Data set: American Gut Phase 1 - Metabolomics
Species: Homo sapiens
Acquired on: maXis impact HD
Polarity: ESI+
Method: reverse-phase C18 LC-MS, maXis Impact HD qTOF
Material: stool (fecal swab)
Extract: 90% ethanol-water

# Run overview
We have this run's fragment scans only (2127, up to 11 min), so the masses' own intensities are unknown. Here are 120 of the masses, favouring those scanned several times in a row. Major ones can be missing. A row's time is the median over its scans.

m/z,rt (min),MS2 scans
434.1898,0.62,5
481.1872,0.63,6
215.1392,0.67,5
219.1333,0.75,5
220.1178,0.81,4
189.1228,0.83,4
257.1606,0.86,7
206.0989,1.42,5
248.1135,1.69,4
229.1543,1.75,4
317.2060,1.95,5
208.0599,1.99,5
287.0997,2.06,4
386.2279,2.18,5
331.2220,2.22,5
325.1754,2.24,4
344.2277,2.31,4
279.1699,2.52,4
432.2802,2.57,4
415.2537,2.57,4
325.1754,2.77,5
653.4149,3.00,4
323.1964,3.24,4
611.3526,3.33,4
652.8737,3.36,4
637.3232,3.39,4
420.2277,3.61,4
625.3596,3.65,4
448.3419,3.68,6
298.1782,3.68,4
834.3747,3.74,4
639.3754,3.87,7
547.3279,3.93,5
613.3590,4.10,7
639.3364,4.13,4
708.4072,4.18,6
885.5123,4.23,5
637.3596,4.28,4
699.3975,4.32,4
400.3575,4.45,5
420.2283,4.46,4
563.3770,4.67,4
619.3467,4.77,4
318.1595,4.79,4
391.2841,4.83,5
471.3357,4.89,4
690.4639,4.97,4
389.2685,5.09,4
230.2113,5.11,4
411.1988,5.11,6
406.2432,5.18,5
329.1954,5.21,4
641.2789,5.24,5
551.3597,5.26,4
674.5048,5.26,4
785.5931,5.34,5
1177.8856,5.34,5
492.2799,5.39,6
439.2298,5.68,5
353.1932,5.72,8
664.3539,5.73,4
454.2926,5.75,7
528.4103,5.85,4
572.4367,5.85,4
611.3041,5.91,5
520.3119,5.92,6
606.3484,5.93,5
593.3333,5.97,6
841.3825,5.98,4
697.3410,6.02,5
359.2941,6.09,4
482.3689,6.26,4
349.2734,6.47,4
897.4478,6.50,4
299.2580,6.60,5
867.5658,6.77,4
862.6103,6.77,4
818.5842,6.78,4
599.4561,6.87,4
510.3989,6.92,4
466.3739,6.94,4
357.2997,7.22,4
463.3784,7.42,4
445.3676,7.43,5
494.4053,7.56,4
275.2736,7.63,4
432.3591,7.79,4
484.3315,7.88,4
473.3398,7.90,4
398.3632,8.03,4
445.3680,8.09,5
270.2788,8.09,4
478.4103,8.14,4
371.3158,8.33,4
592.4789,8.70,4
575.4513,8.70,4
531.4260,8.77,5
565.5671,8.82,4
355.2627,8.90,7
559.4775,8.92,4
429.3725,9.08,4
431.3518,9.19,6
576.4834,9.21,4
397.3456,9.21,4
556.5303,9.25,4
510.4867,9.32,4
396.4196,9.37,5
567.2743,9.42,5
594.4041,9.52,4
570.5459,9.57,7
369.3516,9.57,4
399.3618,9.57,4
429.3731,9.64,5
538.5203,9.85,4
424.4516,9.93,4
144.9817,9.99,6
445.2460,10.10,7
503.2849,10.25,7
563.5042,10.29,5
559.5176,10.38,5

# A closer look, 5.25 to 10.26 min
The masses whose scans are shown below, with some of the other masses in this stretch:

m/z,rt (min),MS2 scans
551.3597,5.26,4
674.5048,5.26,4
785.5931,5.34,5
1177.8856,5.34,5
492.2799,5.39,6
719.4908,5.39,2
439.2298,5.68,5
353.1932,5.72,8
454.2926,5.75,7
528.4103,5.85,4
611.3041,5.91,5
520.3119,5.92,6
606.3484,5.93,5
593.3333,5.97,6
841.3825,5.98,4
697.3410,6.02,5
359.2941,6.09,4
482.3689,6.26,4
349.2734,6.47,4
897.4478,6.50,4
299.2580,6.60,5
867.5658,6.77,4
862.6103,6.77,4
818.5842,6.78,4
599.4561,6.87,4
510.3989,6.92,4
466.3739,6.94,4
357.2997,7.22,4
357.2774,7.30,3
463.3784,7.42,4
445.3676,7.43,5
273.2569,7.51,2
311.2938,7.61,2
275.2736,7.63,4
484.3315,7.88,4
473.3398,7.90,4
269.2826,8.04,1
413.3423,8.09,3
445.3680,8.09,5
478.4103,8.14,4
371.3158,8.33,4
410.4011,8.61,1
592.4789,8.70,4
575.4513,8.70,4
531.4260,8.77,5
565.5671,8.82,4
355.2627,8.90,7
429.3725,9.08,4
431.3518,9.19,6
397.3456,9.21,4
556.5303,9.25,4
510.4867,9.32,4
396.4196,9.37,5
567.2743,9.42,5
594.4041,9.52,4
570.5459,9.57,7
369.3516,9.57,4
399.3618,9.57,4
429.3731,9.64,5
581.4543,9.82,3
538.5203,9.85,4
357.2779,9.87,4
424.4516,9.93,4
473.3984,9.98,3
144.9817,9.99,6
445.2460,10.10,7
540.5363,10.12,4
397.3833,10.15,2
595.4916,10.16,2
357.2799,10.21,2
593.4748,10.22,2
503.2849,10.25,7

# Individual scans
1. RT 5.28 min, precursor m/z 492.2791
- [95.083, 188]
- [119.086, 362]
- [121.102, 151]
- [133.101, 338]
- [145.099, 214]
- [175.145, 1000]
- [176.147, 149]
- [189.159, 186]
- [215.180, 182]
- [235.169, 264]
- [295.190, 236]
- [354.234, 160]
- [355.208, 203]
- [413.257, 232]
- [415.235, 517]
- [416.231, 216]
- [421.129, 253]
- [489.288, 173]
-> Ion formula C23H42NO10+; adduct and structure open. This scan alone may not settle the call.

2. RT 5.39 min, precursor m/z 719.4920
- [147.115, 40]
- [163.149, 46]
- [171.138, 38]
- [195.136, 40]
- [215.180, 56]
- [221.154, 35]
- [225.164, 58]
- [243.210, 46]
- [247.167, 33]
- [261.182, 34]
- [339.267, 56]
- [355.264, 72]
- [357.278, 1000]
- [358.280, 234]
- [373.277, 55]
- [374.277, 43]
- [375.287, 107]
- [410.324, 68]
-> Tentative composition C36H72NaO12+. Another ion of the same compound would help confirm this. Confidence 0.62.
Peaks: 195.136: C12H19O2+ | 225.164: C17H21+ | 243.210: C18H27+ | 355.264: C24H35O2+ | 357.278: C24H37O2+

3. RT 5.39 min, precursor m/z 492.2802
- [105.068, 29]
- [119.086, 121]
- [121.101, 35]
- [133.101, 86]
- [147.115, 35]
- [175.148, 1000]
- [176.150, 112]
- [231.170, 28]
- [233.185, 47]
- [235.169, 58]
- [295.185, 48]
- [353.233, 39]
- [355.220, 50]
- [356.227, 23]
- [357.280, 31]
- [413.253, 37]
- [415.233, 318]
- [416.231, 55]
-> Likely formula C23H38O10 ([M+NH4]+, ion C23H42NO10+). Confidence 0.84.
Peaks: 119.086: C9H11+ | 133.101: C10H13+ | 175.148: C13H19+ | 235.169: C15H23O2+ | 415.233: C21H35O8+ (loss of C2H7NO2)
Candidates for C23H38O10 [M+NH4]+, with the chance of each: (4,6,7,9-tetraacetyloxy-5-propyldecan-2-yl) acetate, CCCC(C(CC(C)OC(C)=O)OC(C)=O)C(OC(C)=O)C(CC(C)OC(C)=O)OC(C)=O 0.09 | CCCC(CC(CC(CC(CC(C)OC(C)=O)OC(C)=O)OC(C)=O)OC(C)=O)OC(C)=O (in silico) 0.05 | other 0.86

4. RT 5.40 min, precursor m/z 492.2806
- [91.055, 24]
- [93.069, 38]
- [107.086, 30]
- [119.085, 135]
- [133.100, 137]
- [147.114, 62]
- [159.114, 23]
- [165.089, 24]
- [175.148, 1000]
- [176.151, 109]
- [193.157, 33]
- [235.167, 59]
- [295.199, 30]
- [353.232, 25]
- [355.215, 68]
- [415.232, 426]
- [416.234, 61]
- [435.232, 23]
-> Likely formula C23H38O10 ([M+NH4]+, ion C23H42NO10+). Confidence 0.85. Likely class: Carboxylic acids and derivatives.
Peaks: 119.085: C9H11+ | 133.100: C10H13+ | 175.148: C13H19+ | 415.232: C21H35O8+ (loss of C2H7NO2)
Candidates for C23H38O10 [M+NH4]+, with the chance of each: (4,6,7,9-tetraacetyloxy-5-propyldecan-2-yl) acetate, CCCC(C(CC(C)OC(C)=O)OC(C)=O)C(OC(C)=O)C(CC(C)OC(C)=O)OC(C)=O 0.09 | CCCC(CC(CC(CC(CC(C)OC(C)=O)OC(C)=O)OC(C)=O)OC(C)=O)OC(C)=O (in silico) 0.05 | other 0.86

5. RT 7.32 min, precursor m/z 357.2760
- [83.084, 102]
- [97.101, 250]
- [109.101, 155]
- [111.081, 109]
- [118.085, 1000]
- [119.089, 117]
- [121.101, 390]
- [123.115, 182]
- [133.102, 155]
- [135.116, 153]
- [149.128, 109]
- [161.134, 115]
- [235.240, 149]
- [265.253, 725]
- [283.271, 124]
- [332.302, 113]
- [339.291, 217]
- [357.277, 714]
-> Tentative composition C24H37O2+. This scan alone may not settle the call.

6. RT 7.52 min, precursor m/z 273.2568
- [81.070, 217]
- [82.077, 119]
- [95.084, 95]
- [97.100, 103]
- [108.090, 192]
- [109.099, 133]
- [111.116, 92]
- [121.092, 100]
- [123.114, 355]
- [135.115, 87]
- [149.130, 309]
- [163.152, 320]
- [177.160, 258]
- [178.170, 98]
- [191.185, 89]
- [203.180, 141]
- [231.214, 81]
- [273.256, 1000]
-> Ion formula C20H33+; adduct and structure open.

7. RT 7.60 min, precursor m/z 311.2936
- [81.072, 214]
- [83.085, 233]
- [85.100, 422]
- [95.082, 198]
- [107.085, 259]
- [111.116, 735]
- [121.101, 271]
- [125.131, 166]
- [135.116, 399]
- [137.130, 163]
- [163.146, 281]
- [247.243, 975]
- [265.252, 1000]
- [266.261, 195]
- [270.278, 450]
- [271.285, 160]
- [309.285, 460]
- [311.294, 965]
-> Likely the lipid FA 18:1 ethyl ester (C20H38O2, [M+H]+). Confidence 0.90.
Peaks: 83.085: C6H11+ | 85.100: C6H13+ | 107.085: C8H11+ | 111.116: C8H15+ | 121.101: C9H13+ | 135.116: C10H15+ | 247.243: C18H31+ | 265.252: C18H33O+ (loss of C2H6O) | 311.294: C20H39O2+ (precursor)

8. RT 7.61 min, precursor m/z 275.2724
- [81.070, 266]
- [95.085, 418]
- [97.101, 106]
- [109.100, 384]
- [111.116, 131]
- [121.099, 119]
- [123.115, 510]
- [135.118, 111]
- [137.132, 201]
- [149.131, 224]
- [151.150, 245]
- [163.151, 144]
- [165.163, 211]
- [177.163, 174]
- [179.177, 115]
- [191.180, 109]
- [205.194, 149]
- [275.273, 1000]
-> Appears at about the same time as scan 7, and the two masses fit one molecule, C20H38O2, as [M+H]+ there and [M+H-2H2O]+ here. So this ion is probably C20H35+.
Peaks: 81.070: C6H9+ | 95.085: C7H11+ | 97.101: C7H13+ | 109.100: C8H13+ | 111.116: C8H15+ | 137.132: C10H17+ | 149.131: C11H17+ | 165.163: C12H21+ | 177.163: C13H21+ (loss of C7H14) | 205.194: C15H25+ (loss of C5H10) | 275.273: C20H35+ (precursor)

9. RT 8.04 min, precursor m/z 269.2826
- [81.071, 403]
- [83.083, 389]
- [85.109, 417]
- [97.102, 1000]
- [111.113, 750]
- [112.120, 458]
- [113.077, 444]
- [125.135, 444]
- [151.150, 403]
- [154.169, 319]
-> Tentatively the lipid FOH 18:1 (C18H36O, [M+H]+). Some main peaks are unassigned, so the spectrum may be mixed.

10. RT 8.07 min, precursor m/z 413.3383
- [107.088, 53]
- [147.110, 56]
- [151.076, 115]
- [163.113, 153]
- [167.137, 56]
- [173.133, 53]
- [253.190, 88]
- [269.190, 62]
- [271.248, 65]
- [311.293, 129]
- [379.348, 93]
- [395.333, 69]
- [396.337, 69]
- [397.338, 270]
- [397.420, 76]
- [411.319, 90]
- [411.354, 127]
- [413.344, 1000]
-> Fragments with one fitting formula: 173.133 C13H17+.

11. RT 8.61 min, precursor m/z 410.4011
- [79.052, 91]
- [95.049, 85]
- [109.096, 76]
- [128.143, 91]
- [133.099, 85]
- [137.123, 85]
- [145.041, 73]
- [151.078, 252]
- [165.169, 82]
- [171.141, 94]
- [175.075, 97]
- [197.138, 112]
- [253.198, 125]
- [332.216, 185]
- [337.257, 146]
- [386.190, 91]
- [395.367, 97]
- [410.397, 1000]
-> Fragments with one fitting formula: 128.143 C8H18N+, 95.049 C6H7O+.

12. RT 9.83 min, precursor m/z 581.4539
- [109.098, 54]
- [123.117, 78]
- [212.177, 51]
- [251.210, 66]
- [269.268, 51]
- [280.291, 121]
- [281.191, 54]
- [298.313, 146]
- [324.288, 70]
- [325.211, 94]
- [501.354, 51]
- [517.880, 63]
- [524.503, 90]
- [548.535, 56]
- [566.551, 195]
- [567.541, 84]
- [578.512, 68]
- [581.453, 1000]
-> Fragments with one fitting formula: 123.117 C9H15+.

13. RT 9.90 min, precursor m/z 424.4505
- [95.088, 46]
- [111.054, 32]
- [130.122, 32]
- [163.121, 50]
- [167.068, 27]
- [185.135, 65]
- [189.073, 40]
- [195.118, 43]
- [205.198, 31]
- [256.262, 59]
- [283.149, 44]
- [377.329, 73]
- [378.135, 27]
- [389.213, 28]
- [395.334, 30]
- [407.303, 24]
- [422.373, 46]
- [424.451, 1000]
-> Tentative composition C28H58NO+. This scan alone may not settle the call.

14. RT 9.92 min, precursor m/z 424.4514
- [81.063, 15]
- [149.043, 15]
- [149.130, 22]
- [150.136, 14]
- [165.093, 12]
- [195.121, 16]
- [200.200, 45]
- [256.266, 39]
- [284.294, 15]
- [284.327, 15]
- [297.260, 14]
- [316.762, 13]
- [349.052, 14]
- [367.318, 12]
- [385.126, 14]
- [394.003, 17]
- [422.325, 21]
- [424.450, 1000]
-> Tentative composition C28H58NO+. This scan alone may not settle the call.

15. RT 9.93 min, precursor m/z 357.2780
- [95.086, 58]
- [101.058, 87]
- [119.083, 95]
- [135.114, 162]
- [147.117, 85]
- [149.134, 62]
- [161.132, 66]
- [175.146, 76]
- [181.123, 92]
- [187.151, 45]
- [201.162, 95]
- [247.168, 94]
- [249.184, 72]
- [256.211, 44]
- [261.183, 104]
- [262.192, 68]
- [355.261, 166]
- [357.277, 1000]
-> Ion formula C24H37O2+; adduct and structure open.

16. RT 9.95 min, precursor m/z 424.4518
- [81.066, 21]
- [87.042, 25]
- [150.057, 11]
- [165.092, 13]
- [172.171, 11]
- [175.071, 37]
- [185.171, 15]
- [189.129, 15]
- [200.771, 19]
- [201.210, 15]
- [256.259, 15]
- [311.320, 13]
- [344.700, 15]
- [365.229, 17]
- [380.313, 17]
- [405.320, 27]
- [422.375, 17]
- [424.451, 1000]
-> Tentative composition C28H58NO+. This scan alone may not settle the call.

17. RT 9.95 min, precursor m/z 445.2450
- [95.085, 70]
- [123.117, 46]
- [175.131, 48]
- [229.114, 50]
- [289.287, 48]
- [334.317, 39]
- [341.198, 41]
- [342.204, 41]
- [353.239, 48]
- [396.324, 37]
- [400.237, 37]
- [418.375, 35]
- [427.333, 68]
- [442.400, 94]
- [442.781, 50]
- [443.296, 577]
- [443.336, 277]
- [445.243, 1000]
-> Fragments with one fitting formula: 123.117 C9H15+, 95.085 C7H11+.

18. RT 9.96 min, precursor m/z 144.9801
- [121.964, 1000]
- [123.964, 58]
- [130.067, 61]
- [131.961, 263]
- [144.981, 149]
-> Reads as inorganic or metal-containing ion. Confidence 0.65.

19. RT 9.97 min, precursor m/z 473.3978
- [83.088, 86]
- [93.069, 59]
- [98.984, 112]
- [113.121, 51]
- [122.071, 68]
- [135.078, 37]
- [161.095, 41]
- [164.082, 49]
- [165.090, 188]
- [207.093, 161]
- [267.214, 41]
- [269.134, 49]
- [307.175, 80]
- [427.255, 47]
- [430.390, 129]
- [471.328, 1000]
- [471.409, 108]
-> Ion formula C31H53O3+; adduct and structure open. This scan alone may not settle the call. Some main peaks are unassigned, so the spectrum may be mixed.

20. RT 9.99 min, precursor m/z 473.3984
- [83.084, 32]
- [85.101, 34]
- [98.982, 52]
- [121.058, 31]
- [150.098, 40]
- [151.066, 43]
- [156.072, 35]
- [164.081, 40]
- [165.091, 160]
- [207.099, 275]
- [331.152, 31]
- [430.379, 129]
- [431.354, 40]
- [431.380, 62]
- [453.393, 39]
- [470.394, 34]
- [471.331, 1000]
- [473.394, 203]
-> Tentative composition C31H53O3+. Some main peaks are unassigned, so the spectrum may be mixed.

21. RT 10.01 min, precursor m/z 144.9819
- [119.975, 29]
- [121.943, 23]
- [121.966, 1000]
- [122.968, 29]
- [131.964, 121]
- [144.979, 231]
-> Reads as inorganic or metal-containing ion. Confidence 0.80.

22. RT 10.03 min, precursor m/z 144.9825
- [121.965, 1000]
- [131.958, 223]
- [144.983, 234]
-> Tentative composition C5H2N2NaS+. This scan alone may not settle the call. Some main peaks are unassigned, so the spectrum may be mixed.

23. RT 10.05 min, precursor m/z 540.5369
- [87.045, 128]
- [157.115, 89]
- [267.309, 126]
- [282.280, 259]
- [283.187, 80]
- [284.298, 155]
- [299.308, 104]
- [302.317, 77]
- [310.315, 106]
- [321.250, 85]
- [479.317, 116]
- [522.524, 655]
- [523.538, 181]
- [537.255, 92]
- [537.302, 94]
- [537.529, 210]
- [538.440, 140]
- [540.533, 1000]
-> Tentative composition C34H70NO3+.

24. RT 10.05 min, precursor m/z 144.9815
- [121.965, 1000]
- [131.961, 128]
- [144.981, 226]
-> Tentative composition C2H7ClO3P+. This scan alone may not settle the call. Some main peaks are unassigned, so the spectrum may be mixed.

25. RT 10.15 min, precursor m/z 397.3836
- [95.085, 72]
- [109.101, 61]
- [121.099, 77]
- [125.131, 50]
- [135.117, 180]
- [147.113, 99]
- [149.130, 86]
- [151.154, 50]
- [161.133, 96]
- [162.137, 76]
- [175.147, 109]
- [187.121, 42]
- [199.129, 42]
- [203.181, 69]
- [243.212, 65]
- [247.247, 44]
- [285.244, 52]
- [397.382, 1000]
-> Tentative composition C29H49+.

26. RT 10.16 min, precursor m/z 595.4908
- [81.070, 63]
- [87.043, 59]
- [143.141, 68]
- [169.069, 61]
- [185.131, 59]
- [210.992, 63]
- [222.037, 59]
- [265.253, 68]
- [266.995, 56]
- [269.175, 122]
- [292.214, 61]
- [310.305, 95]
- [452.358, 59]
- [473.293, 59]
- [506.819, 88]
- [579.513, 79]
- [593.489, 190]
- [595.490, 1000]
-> Tentative composition C36H67O6+. This scan alone may not settle the call.

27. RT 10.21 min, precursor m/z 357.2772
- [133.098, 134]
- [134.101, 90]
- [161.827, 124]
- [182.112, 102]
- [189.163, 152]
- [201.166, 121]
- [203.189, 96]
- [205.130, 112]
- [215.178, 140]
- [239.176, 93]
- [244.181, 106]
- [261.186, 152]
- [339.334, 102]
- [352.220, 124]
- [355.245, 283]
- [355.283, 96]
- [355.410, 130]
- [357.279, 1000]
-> Ion formula C24H37O2+; adduct and structure open. This scan alone may not settle the call.

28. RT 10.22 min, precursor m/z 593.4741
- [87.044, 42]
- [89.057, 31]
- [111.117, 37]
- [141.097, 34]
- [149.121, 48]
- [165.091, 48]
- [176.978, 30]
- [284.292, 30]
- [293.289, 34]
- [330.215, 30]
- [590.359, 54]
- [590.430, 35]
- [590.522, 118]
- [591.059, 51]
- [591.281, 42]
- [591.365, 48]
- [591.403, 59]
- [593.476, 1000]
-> Tentative composition C36H65O6+. This scan alone may not settle the call.

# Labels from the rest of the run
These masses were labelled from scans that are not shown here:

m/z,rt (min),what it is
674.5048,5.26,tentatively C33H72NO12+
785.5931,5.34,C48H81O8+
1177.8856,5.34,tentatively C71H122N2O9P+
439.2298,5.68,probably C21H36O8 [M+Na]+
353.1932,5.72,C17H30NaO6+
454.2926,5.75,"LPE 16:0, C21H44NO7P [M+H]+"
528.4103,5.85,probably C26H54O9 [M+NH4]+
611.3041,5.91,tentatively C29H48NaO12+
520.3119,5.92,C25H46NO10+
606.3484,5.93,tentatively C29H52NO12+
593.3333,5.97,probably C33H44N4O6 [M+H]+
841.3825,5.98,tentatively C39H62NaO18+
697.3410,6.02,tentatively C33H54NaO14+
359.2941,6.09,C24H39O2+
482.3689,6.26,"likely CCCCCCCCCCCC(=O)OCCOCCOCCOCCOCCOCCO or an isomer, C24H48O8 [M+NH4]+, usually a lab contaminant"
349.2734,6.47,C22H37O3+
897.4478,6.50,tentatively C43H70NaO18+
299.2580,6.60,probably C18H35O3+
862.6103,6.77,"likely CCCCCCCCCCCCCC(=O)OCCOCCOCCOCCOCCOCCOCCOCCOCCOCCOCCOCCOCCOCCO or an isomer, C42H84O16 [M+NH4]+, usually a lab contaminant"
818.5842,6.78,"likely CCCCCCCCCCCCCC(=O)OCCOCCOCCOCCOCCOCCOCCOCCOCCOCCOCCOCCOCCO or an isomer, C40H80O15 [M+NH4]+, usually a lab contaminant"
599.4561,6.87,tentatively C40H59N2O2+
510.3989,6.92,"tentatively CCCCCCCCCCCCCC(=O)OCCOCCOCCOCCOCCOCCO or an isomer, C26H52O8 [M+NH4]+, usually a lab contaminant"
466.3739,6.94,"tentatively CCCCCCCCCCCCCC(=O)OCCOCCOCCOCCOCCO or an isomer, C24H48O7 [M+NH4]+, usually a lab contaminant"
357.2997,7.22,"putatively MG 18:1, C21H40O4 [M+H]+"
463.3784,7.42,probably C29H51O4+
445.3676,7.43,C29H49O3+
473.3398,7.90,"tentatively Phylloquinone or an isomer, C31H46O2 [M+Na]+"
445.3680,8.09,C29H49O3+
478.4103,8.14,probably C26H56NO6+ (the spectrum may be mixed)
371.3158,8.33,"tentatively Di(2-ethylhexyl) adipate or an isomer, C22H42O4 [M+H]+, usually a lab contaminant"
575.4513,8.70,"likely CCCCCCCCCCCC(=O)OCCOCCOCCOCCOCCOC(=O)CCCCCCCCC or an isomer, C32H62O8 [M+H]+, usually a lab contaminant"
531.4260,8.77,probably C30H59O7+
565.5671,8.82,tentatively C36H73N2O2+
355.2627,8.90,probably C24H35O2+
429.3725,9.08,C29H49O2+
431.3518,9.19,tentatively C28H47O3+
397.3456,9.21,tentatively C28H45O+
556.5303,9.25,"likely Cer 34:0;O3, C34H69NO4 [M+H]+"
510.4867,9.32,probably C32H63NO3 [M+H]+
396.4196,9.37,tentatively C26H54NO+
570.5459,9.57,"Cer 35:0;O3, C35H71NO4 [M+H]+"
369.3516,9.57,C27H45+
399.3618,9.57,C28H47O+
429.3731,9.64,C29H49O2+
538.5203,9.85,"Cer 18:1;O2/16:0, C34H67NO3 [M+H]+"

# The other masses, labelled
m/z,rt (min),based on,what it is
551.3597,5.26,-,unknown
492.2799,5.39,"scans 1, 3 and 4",probably C23H38O10 [M+NH4]+
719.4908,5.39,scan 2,tentatively C36H72NaO12+
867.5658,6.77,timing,"probably [M+Na]+ of the molecule that gives 862.6103 (C42H84O16), usually a lab contaminant"
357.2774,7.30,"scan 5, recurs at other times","tentatively C24H37O2+ (perhaps background, or a peak's tail)"
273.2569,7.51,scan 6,probably C20H33+
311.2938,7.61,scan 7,"likely FA 18:1 ethyl ester, C20H38O2 [M+H]+"
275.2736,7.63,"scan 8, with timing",probably [M+H-2H2O]+ of the molecule that gives 311.2938 (likely FA 18:1 ethyl ester)
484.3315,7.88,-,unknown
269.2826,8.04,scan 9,"tentatively FOH 18:1, C18H36O [M+H]+ (the spectrum may be mixed)"
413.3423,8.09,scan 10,unknown
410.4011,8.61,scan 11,unknown
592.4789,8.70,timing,"probably [M+NH4]+ of the molecule that gives 575.4513 (C32H62O8), usually a lab contaminant"
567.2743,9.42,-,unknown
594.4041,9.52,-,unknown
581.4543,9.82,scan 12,unknown
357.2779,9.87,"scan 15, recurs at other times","probably C24H37O2+ (perhaps background, or a peak's tail)"
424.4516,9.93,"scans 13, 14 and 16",tentatively C28H58NO+
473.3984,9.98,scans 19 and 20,probably C31H53O3+ (the spectrum may be mixed)
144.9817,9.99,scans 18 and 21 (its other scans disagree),probably an inorganic or metal-containing ion
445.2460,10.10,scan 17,unknown
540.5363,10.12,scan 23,tentatively C34H70NO3+
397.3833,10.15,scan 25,tentatively C29H49+
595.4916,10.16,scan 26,tentatively C36H67O6+
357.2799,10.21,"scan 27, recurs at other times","probably C24H37O2+ (perhaps background, or a peak's tail)"
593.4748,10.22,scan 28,tentatively C36H65O6+
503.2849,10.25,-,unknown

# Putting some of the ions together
- At 6.77 min, 2 masses probably come from one molecule, likely CCCCCCCCCCCCCC(=O)OCCOCCOCCOCCOCCOCCOCCOCCOCCOCCOCCOCCOCCOCCO or an isomer (C42H84O16), usually a lab contaminant: 862.6103 [M+NH4]+ and 867.5658 [M+Na]+.
- At 7.61 min, 2 masses probably come from one molecule, likely FA 18:1 ethyl ester (C20H38O2): 311.2938 [M+H]+ and 275.2736 [M+H-2H2O]+.
- At 8.70 min, 2 masses probably come from one molecule, likely CCCCCCCCCCCC(=O)OCCOCCOCCOCCOCCOC(=O)CCCCCCCCC or an isomer (C32H62O8), usually a lab contaminant: 575.4513 [M+H]+ and 592.4789 [M+NH4]+.